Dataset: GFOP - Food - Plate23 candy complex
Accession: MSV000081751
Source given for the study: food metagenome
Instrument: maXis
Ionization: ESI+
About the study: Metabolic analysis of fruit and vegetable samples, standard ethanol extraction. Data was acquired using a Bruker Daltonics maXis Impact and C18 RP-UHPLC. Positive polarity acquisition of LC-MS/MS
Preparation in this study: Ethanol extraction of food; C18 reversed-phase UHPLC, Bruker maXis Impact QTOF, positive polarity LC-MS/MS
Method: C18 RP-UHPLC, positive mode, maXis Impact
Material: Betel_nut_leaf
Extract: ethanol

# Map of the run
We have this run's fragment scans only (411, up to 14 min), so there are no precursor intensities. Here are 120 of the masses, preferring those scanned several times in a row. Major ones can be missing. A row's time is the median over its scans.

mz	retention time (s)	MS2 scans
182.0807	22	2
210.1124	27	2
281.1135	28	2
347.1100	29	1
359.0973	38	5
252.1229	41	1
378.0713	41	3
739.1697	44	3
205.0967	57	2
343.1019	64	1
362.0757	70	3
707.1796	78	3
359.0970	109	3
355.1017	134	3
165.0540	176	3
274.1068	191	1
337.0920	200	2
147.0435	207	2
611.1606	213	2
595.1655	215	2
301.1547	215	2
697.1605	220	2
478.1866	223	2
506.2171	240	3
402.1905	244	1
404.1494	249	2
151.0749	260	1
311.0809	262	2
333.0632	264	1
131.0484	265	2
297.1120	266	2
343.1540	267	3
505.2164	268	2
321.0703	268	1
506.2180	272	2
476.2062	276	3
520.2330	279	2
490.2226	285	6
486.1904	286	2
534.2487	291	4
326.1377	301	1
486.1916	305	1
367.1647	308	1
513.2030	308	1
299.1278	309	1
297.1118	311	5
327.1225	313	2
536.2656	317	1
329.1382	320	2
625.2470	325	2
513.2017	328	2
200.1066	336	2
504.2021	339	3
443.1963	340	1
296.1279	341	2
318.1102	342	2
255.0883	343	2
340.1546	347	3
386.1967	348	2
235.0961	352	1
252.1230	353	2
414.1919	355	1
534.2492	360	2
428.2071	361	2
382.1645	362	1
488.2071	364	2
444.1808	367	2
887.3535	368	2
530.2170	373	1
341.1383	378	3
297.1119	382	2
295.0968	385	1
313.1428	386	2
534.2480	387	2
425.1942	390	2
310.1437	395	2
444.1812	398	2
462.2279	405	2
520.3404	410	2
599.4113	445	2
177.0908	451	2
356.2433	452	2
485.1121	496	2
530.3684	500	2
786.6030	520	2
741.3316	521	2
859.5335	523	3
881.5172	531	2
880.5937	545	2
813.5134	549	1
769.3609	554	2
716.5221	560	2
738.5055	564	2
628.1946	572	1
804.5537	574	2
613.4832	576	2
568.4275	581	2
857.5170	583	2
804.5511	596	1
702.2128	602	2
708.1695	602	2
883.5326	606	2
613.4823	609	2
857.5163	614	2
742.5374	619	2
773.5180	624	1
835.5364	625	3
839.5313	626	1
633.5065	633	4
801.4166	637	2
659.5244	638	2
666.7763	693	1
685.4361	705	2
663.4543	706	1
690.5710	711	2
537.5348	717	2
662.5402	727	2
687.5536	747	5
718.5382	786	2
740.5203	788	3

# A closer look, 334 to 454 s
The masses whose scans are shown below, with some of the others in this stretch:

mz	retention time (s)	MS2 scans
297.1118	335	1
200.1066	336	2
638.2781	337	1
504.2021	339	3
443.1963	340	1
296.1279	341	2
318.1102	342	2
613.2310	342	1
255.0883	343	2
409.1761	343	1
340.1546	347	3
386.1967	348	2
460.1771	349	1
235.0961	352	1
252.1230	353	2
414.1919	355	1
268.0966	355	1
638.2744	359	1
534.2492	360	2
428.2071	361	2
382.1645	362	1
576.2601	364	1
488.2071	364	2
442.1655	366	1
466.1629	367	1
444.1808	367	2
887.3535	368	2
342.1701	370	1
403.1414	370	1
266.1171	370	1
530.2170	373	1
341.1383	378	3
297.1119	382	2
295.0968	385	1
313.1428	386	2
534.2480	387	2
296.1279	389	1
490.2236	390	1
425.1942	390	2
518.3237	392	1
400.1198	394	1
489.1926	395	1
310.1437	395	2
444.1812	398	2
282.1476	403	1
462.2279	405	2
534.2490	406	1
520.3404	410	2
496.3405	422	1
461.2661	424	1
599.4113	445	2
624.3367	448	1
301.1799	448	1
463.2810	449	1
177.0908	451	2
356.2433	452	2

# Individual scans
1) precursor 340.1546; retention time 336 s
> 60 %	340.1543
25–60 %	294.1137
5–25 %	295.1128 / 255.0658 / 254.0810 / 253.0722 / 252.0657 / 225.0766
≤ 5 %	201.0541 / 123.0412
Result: Ion C20H22NO4+, likely [M+H]+ of C20H21NO4; structure open.

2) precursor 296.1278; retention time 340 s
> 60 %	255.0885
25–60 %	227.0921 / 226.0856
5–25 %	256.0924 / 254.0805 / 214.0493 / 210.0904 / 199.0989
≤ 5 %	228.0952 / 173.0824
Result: Ion C18H18NO3+, likely [M+H]+ of C18H17NO3; structure open.
Fragment ions: 255.0885 C15H13NO3+•; 254.0805 C15H12NO3+ loss of C3H6; 227.0921 C14H13NO2+•; 226.0856 C14H12NO2+ loss of C4H6O; 214.0493 C12H8NO3+ loss of C6H10; 210.0904 C14H12NO+ loss of C4H6O2; 199.0989 C13H13NO+•

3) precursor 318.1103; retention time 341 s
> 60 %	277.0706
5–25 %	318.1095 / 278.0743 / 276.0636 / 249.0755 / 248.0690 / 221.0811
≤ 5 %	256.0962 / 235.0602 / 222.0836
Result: Comes out with scan 2, and the two masses fit one molecule, C18H17NO3, as [M+H]+ there and [M+Na]+ here. So this ion is probably C18H17NNaO3+.
Fragment ions: 318.1095 C18H17NNaO3+ precursor; 277.0706 C15H12NNaO3+•; 276.0636 C15H11NNaO3+ loss of C3H6; 248.0690 C16H10NO2+; 221.0811 C13H12NNaO+•

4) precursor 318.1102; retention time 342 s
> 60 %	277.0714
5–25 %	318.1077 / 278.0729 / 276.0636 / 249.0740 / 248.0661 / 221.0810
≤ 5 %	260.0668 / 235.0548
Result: Elutes with scan 2, and together they fit one molecule, C18H17NO3, as [M+H]+ there and [M+Na]+ here. That would make the ion C18H17NNaO3+.
Fragment ions: 318.1077 C18H17NNaO3+ precursor; 277.0714 C15H12NNaO3+•; 276.0636 C15H11NNaO3+ loss of C3H6; 260.0668 C15H11NNaO2+ loss of C3H6O; 248.0661 C14H11NNaO2+ loss of C4H6O

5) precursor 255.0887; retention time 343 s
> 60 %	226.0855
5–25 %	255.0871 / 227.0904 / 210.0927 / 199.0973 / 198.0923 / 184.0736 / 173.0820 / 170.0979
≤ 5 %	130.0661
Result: Likely calcium adduct ion: CaC9H17N3O3+.

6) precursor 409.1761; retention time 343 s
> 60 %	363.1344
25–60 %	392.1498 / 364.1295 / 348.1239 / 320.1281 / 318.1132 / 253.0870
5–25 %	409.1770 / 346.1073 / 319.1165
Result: Ion formula C23H25N2O5+; adduct and structure open.
Fragment ions: 409.1770 C23H25N2O5+ precursor; 392.1498 C23H22NO5+ loss of NH3; 364.1295 C22H20O5+•; 363.1344 C21H19N2O4+ loss of C2H6O; 348.1239 C21H18NO4+ loss of C2H7NO; 346.1073 C21H16NO4+; 320.1281 C20H18NO3+ loss of C3H7NO2; 318.1132 C20H16NO3+ loss of C3H9NO2

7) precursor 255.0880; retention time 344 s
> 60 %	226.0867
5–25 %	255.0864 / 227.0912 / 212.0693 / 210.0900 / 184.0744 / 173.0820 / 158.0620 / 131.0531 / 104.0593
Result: Likely calcium adduct ion: CaC9H17N3O3+.

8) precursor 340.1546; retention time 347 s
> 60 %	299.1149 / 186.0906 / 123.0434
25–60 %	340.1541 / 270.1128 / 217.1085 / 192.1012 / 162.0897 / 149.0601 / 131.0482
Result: Ion formula C20H22NO4+; adduct and structure open.
Fragment ions: 340.1541 C20H22NO4+ precursor; 299.1149 C17H17NO4+•; 270.1128 C16H16NO3+ loss of C4H6O; 217.1085 C13H15NO2+•; 192.1012 C11H14NO2+; 186.0906 C12H12NO+; 149.0601 C9H9O2+; 131.0482 C9H7O+; 123.0434 C7H7O2+

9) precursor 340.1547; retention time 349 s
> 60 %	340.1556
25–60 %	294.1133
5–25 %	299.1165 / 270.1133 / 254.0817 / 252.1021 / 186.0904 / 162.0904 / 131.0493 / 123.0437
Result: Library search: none. No formula scored well. Precursor loses C2H6O to 294.1133. Fragments with one fitting formula: 123.0437 C7H7O2+.

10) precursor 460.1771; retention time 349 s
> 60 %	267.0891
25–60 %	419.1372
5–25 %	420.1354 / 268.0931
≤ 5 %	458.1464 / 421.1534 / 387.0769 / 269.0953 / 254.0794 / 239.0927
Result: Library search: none. Tentative formulas, best first: C24H27FNO7+ 0.51; C27H26NO6+ 0.12.

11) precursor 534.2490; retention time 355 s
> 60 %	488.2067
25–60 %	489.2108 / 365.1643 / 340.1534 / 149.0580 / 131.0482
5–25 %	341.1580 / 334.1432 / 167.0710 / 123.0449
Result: Ion formula probably C31H36NO7+.
Fragment ions: 488.2067 C29H30NO6+ loss of C2H6O; 340.1534 C20H22NO4+; 334.1432 C21H20NO3+; 131.0482 C9H7O+

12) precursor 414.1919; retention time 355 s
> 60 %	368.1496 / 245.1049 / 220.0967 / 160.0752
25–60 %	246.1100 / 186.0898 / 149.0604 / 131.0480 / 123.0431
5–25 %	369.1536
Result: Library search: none. No formula scored well. Precursor loses C2H6O to 368.1496.

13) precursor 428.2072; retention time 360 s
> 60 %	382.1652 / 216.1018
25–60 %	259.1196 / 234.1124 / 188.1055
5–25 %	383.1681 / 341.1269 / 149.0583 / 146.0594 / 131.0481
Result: Ion C24H30NO6+, likely [M+H]+ of C24H29NO6; structure open.
Fragment ions: 382.1652 C22H24NO5+ loss of C2H6O; 259.1196 C15H17NO3+•; 234.1124 C13H16NO3+; 216.1018 C13H14NO2+; 188.1055 C12H14NO+; 149.0583 C9H9O2+; 146.0594 C9H8NO+; 131.0481 C9H7O+

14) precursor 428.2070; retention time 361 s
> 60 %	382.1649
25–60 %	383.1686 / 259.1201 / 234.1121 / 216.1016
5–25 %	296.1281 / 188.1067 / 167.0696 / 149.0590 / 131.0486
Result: Ion C24H30NO6+, likely [M+H]+ of C24H29NO6; structure open.
Fragment ions: 382.1649 C22H24NO5+ loss of C2H6O; 296.1281 C18H18NO3+; 259.1201 C15H17NO3+•; 234.1121 C13H16NO3+; 216.1016 C13H14NO2+; 188.1067 C12H14NO+; 167.0696 C9H11O3+; 149.0590 C9H9O2+; 131.0486 C9H7O+

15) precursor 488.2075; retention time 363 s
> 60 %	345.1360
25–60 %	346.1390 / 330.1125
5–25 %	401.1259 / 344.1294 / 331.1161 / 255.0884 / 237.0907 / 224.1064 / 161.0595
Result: Ion formula probably C29H30NO6+.
Fragment ions: 401.1259 C24H19NO5+•; 345.1360 C22H19NO3+•; 330.1125 C21H16NO3+; 255.0884 C15H13NO3+•; 237.0907 C16H13O2+; 224.1064 C15H14NO+; 161.0595 C10H9O2+

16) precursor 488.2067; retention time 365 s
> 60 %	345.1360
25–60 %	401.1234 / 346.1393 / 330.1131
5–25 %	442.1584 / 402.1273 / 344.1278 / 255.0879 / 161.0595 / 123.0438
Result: Ion formula probably C29H30NO6+.
Fragment ions: 401.1234 C24H19NO5+•; 345.1360 C22H19NO3+•; 344.1278 C22H18NO3+; 330.1131 C21H16NO3+; 255.0879 C15H13NO3+•; 161.0595 C10H9O2+; 123.0438 C7H7O2+

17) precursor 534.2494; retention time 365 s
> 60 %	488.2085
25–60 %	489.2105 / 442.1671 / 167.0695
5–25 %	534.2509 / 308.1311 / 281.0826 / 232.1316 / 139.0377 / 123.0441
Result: Ion formula probably C31H36NO7+.

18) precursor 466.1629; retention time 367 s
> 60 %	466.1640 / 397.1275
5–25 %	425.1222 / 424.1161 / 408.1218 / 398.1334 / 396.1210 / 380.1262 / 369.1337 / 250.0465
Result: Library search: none. No formula scored well. Precursor loses C3H6 to 424.1161.

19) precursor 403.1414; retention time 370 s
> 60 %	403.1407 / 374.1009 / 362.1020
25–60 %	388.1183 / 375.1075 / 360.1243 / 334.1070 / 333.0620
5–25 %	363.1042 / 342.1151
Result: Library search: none. No formula scored well. Precursor loses C2H4 to 375.1075.

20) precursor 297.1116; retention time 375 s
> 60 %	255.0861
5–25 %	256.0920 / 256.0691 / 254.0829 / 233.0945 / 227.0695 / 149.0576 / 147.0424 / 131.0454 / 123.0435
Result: Ion formula probably C18H17O4+. The call may need more than this one scan. Much of the strong signal is not assigned to this ion.

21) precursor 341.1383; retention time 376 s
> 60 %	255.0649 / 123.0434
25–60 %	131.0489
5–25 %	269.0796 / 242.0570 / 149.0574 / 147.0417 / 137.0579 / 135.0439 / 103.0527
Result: Ion formula probably C20H21O5+.
Fragment ions: 269.0796 C16H13O4+ loss of C4H8O; 255.0649 C15H11O4+ loss of C5H10O; 242.0570 C14H10O4+•; 135.0439 C8H7O2+; 131.0489 C9H7O+; 123.0434 C7H7O2+

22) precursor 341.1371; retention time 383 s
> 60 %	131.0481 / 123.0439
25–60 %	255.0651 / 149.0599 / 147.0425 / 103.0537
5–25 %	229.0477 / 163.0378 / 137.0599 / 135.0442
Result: Ion formula probably C20H21O5+.
Fragment ions: 255.0651 C15H11O4+ loss of C5H10O; 229.0477 C13H9O4+; 163.0378 C9H7O3+; 149.0599 C9H9O2+; 137.0599 C8H9O2+; 135.0442 C8H7O2+; 131.0481 C9H7O+; 123.0439 C7H7O2+; 103.0537 C8H7+

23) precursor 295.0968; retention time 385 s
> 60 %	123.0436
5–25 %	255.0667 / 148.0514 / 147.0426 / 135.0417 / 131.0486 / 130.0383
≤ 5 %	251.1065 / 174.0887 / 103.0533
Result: Ion formula probably C18H15O4+. The call may need more than this one scan.
Fragment ions: 148.0514 C9H8O2+•; 147.0426 C9H7O2+; 131.0486 C9H7O+; 123.0436 C7H7O2+; 103.0533 C8H7+

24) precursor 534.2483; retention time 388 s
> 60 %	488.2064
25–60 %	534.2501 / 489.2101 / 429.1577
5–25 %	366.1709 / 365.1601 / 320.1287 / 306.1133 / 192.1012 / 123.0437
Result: Ion formula probably C31H36NO7+.
Fragment ions: 534.2501 C31H36NO7+ precursor; 488.2064 C29H30NO6+ loss of C2H6O; 429.1577 C26H23NO5+•; 365.1601 C19H25O7+; 320.1287 C20H18NO3+; 192.1012 C11H14NO2+; 123.0437 C7H7O2+

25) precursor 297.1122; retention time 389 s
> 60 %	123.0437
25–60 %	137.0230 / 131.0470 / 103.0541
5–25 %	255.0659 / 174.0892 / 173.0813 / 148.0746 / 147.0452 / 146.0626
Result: Ion C18H17O4+, likely [M+H]+ of C18H16O4; structure open.
Fragment ions: 137.0230 C7H5O3+; 123.0437 C7H7O2+; 103.0541 C8H7+

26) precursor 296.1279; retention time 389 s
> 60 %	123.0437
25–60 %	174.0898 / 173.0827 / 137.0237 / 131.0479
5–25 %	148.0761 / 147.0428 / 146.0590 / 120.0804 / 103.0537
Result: Ion C18H18NO3+, likely [M+H]+ of C18H17NO3; structure open.
Fragment ions: 174.0898 C11H12NO+; 173.0827 C11H11NO+•; 148.0761 C9H10NO+; 147.0428 C9H7O2+; 146.0590 C9H8NO+; 137.0237 C7H5O3+; 131.0479 C9H7O+; 123.0437 C7H7O2+; 120.0804 C8H10N+; 103.0537 C8H7+

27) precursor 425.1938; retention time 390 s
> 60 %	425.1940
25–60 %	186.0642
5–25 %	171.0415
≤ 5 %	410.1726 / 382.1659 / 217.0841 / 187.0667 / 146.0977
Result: Ion C23H30NaO6+, likely [M+Na]+ of C23H30O6; structure open. Class: Benzene and substituted derivatives.
Candidates for C23H30O6 [M+Na]+, with the chance of each: CC=Cc1ccc(OC(C)C(OC)c2cc(OC)c(OC)c(OC)c2)c(OC)c1 (in silico) 13%; C=CCc1cc(OC)c(OC(C)Cc2cc(OC)c(OC)c(OC)c2)c(OC)c1 8%; something else 79%
Fragment ions: 425.1940 C23H30NaO6+ precursor; 217.0841 C13H13O3+; 186.0642 C10H11NaO2+•; 171.0415 C9H8NaO2+

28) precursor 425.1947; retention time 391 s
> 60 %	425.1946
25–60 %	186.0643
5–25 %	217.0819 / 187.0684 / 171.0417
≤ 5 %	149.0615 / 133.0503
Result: Ion C23H30NaO6+, likely [M+Na]+ of C23H30O6; structure open.
Candidates for C23H30O6 [M+Na]+, with the chance of each: CC=Cc1ccc(OC(C)C(OC)c2cc(OC)c(OC)c(OC)c2)c(OC)c1 (in silico) 13%; C=CCc1cc(OC)c(OC(C)Cc2cc(OC)c(OC)c(OC)c2)c(OC)c1 8%; something else 79%
Fragment ions: 425.1946 C23H30NaO6+ precursor; 217.0819 C11H14NaO3+; 186.0643 C10H11NaO2+•; 171.0417 C9H8NaO2+

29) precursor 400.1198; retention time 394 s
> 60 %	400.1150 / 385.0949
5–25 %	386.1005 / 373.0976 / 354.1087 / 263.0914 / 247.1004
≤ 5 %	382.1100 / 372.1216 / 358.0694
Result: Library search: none. Tentative formulas, best first: C21H19FNO6+ 0.57. If right, neutral C21H18FNO6, [M+H]+. Assuming C21H19FNO6+: fragment formulas: 372.1216 C20H19FNO5+, 358.0694 C18H13FNO6+.

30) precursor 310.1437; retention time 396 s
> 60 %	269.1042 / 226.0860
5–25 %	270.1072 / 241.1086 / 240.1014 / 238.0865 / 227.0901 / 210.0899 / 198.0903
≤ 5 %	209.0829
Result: Ion C19H20NO3+, likely [M+H]+ of C19H19NO3; structure open.
Fragment ions: 269.1042 C16H15NO3+•; 240.1014 C15H14NO2+ loss of C4H6O; 238.0865 C15H12NO2+ loss of C4H8O; 226.0860 C14H12NO2+ loss of C5H8O; 210.0899 C14H12NO+; 198.0903 C13H12NO+

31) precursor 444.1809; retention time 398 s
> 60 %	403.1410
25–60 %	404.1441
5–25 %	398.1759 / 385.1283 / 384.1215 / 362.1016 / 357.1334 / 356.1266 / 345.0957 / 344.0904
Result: Ion formula probably C27H26NO5+.
Fragment ions: 403.1410 C24H21NO5+•; 398.1759 C26H24NO3+ loss of CH2O2; 384.1215 C24H18NO4+ loss of C3H8O; 362.1016 C21H16NO5+ loss of C6H10; 357.1334 C23H19NO3+•; 356.1266 C23H18NO3+ loss of C4H8O2; 344.0904 C21H14NO4+

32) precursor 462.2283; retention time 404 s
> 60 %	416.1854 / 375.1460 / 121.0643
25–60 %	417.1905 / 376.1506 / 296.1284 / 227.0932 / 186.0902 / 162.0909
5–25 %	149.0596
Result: Ion C28H32NO5+, likely [M+H]+ of C28H31NO5; structure open.
Fragment ions: 416.1854 C26H26NO4+ loss of C2H6O; 375.1460 C23H21NO4+•; 296.1284 C18H18NO3+; 227.0932 C14H13NO2+•; 186.0902 C12H12NO+; 162.0909 C10H12NO+; 149.0596 C9H9O2+; 121.0643 C8H9O+

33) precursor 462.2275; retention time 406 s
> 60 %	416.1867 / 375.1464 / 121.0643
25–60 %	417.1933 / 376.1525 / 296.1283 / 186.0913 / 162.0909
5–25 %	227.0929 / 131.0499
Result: Ion C28H32NO5+, likely [M+H]+ of C28H31NO5; structure open.
Fragment ions: 417.1933 C26H27NO4+•; 375.1464 C23H21NO4+•; 296.1283 C18H18NO3+; 227.0929 C14H13NO2+•; 186.0913 C12H12NO+; 162.0909 C10H12NO+; 121.0643 C8H9O+

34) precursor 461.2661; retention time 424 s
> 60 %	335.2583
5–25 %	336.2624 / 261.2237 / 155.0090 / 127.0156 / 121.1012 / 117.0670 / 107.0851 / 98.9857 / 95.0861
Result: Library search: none. No formula scored well. Fragments with one fitting formula: 121.1012 C9H13+, 107.0851 C8H11+.

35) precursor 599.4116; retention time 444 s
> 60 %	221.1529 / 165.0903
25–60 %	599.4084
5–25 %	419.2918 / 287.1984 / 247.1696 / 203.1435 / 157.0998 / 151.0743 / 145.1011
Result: Ion formula probably C40H55O4+.
Fragment ions: 599.4084 C40H55O4+ precursor; 419.2918 C29H39O2+; 287.1984 C19H27O2+; 247.1696 C16H23O2+; 221.1529 C14H21O2+; 203.1435 C14H19O+; 165.0903 C10H13O2+; 157.0998 C12H13+; 151.0743 C9H11O2+; 145.1011 C11H13+

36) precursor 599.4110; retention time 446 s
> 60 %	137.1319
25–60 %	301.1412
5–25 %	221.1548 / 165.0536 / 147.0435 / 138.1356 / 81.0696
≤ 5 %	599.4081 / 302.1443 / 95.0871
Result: Ion formula probably C40H55O4+. A better scan would help confirm this.
Fragment ions: 599.4081 C40H55O4+ precursor; 301.1412 C18H21O4+; 165.0536 C9H9O3+; 147.0435 C9H7O2+; 137.1319 C10H17+; 81.0696 C6H9+

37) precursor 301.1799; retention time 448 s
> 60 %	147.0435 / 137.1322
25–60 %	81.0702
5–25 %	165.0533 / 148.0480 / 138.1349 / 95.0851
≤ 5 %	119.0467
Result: Ion C19H25O3+, likely [M+H]+ of C19H24O3; structure open.
Candidates for C19H24O3 [M+H]+, with the chance of each: CC1(C)C2CCC1(C)C(OC(=O)C=Cc1ccc(O)cc1)C2 35%; CC12CCC(C(OC(=O)C=Cc3ccc(O)cc3)C1)C2(C)C 17%; CC12CCC(C1)C(C)(C)C2OC(=O)C=Cc1ccc(O)cc1 6%; something else 42%
Fragment ions: 165.0533 C9H9O3+; 147.0435 C9H7O2+; 137.1322 C10H17+; 95.0851 C7H11+; 81.0702 C6H9+

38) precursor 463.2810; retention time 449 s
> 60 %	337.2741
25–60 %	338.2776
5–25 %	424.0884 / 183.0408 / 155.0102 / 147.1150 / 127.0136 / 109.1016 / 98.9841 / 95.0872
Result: [M+H]+ of C23H43O7P; a weak lead is CCCCCC=CCC=CCCCCCCCC(=O)OCC(O)COP(=O)(O)OCC or something close to it. Class: Glycerophospholipids.
Candidates for C23H43O7P [M+H]+, with the chance of each: CCCCCC=CCC=CCCCCCCCC(=O)OCC(O)COP(=O)(O)OCC 41%; CCCCCC=CCC=CCCCCCCCC(=O)OC(CO)COP(=O)(O)OCC (in silico) 5%; something else 54%
Fragment ions: 337.2741 C21H37O3+; 183.0408 C5H12O5P+; 155.0102 C3H8O5P+; 109.1016 C8H13+; 98.9841 H4O4P+

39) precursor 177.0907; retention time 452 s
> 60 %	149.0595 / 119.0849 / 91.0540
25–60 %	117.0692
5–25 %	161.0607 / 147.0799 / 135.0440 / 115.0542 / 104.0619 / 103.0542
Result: Ion formula C11H13O2+; adduct and structure open.
Fragment ions: 149.0595 C9H9O2+ loss of C2H4; 147.0799 C10H11O+ loss of CH2O; 135.0440 C8H7O2+ loss of C3H6; 119.0849 C9H11+ loss of C2H2O2; 117.0692 C9H9+ loss of C2H4O2; 115.0542 C9H7+ loss of C2H6O2; 104.0619 C8H8+•; 103.0542 C8H7+ loss of C3H6O2; 91.0540 C7H7+ loss of C4H6O2

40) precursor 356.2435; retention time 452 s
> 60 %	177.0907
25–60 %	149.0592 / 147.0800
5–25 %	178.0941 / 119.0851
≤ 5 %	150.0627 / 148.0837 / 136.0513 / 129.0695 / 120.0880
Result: Piperonyl butoxide, C19H30O5, [M+NH4]+, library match (level 2). SMILES CCCCOCCOCCOCc1cc2c(cc1CCC)OCO2.
Fragment ions: 177.0907 C11H13O2+; 149.0592 C9H9O2+; 147.0800 C10H11O+; 129.0695 C10H9+; 119.0851 C9H11+

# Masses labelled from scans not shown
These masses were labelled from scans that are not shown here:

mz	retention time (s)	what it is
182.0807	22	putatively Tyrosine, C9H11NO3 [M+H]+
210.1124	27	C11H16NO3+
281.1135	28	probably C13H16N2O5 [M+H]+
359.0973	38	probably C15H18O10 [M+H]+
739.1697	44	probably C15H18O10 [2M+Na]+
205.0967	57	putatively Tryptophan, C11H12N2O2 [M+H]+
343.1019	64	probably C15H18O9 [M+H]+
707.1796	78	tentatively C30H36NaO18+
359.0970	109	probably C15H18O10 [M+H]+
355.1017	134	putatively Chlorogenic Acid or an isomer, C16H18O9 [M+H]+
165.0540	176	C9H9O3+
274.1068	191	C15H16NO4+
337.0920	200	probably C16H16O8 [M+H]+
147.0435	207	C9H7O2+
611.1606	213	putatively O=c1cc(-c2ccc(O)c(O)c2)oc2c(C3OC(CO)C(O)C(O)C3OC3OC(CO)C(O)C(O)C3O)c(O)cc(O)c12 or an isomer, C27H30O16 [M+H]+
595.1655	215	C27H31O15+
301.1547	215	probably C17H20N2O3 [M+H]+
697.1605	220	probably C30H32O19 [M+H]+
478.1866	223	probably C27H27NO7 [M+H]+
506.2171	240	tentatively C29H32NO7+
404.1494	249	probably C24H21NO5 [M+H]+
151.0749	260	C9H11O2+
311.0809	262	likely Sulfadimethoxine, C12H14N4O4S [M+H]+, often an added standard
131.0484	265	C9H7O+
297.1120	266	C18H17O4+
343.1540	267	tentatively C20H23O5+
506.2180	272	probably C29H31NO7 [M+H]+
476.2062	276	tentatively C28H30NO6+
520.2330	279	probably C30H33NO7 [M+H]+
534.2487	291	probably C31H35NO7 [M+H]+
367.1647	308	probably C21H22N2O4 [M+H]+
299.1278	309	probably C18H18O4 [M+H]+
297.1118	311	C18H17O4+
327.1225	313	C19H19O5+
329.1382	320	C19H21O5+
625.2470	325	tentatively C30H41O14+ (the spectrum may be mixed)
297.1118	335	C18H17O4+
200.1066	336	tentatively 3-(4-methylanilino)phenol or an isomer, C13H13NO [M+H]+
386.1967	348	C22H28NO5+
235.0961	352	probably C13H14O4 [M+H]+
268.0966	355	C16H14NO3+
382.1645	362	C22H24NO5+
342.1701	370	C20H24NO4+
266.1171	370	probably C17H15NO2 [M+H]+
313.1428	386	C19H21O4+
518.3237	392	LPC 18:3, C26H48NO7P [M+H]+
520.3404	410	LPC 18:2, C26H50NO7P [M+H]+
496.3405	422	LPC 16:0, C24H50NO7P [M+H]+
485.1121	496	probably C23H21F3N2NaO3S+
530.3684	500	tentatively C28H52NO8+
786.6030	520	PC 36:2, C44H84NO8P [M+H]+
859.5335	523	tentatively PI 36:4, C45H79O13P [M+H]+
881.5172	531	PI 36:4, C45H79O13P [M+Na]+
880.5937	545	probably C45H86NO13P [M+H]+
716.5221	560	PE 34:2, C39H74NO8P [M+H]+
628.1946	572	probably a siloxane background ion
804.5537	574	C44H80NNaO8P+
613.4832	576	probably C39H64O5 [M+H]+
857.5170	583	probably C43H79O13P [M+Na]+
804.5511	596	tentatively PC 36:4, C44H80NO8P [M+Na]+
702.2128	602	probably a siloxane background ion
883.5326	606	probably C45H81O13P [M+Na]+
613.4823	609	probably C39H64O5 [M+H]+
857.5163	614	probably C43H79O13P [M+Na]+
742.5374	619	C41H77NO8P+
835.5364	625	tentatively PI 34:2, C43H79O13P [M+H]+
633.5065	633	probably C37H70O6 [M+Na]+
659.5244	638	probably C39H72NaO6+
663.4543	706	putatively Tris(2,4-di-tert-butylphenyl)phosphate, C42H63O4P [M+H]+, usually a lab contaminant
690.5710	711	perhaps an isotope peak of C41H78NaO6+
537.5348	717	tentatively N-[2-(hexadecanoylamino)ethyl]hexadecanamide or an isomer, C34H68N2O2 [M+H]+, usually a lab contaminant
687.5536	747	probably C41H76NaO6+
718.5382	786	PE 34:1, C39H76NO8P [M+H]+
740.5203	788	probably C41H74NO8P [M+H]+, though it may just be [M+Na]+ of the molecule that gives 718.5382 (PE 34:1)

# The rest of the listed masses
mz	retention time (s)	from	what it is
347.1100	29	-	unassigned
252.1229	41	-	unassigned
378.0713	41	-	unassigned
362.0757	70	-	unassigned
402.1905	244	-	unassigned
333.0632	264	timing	probably [M+Na]+ of the molecule that gives 311.0809 (likely Sulfadimethoxine), often an added standard
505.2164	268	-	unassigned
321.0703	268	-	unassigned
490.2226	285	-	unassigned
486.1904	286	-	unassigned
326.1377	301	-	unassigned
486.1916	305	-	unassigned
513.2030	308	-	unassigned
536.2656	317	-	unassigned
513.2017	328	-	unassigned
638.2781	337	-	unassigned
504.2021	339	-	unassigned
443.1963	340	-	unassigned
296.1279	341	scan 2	probably C18H17NO3 [M+H]+
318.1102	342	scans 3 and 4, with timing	probably [M+Na]+ of the molecule that gives 296.1279 (C18H17NO3)
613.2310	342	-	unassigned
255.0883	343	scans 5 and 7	probably a calcium adduct ion
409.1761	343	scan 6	C23H25N2O5+
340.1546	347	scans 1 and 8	probably C20H21NO4 [M+H]+
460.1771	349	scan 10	unassigned
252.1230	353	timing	probably [M+NH4]+ of the molecule that gives 235.0961 (C13H14O4)
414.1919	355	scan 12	unassigned
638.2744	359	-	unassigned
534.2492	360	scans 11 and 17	tentatively C31H36NO7+
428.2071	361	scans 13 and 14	probably C24H29NO6 [M+H]+
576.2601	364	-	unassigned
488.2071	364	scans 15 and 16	tentatively C29H30NO6+
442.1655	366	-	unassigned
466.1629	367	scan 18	unassigned
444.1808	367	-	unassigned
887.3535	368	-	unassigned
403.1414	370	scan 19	unassigned
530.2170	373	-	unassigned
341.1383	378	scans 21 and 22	tentatively C20H21O5+
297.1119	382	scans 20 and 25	probably C18H16O4 [M+H]+
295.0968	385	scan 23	tentatively C18H15O4+
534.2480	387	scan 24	tentatively C31H36NO7+
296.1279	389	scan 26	probably C18H17NO3 [M+H]+
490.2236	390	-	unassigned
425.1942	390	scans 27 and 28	probably C23H30O6 [M+Na]+
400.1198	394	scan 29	unassigned
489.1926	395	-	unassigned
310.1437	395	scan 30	probably C19H19NO3 [M+H]+
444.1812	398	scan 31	tentatively C27H26NO5+
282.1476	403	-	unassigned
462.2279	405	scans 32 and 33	probably C28H31NO5 [M+H]+
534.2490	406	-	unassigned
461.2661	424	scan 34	unassigned
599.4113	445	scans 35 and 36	tentatively C40H55O4+
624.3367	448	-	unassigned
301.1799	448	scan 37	probably C19H24O3 [M+H]+
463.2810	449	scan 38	tentatively CCCCCC=CCC=CCCCCCCCC(=O)OCC(O)COP(=O)(O)OCC or an isomer, C23H43O7P [M+H]+
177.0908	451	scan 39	C11H13O2+
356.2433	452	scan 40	putatively Piperonyl butoxide, C19H30O5 [M+NH4]+
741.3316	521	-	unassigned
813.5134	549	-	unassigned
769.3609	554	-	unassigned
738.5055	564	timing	probably [M+Na]+ of the molecule that gives 716.5221 (PE 34:2)
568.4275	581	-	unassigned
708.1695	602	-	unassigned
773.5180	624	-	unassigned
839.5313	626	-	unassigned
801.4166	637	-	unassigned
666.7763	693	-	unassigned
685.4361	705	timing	probably [M+Na]+ of the molecule that gives 663.4543 (putatively Tris(2,4-di-tert-butylphenyl)phosphate), usually a lab contaminant
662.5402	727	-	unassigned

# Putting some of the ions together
- At 262 s, 2 masses probably come from one molecule, likely Sulfadimethoxine (C12H14N4O4S), often an added standard: 311.0809 [M+H]+ and 333.0632 [M+Na]+.
- At 341 s, 2 masses probably come from one molecule, C18H17NO3: 296.1279 [M+H]+ and 318.1102 [M+Na]+.
- At 352 s, 2 masses probably come from one molecule, C13H14O4: 235.0961 [M+H]+ and 252.1230 [M+NH4]+.
- At 560 s, 2 masses probably come from one molecule, PE 34:2 (C39H74NO8P): 716.5221 [M+H]+ and 738.5055 [M+Na]+.
- At 706 s, 2 masses probably come from one molecule, putatively Tris(2,4-di-tert-butylphenyl)phosphate (C42H63O4P), usually a lab contaminant: 663.4543 [M+H]+ and 685.4361 [M+Na]+.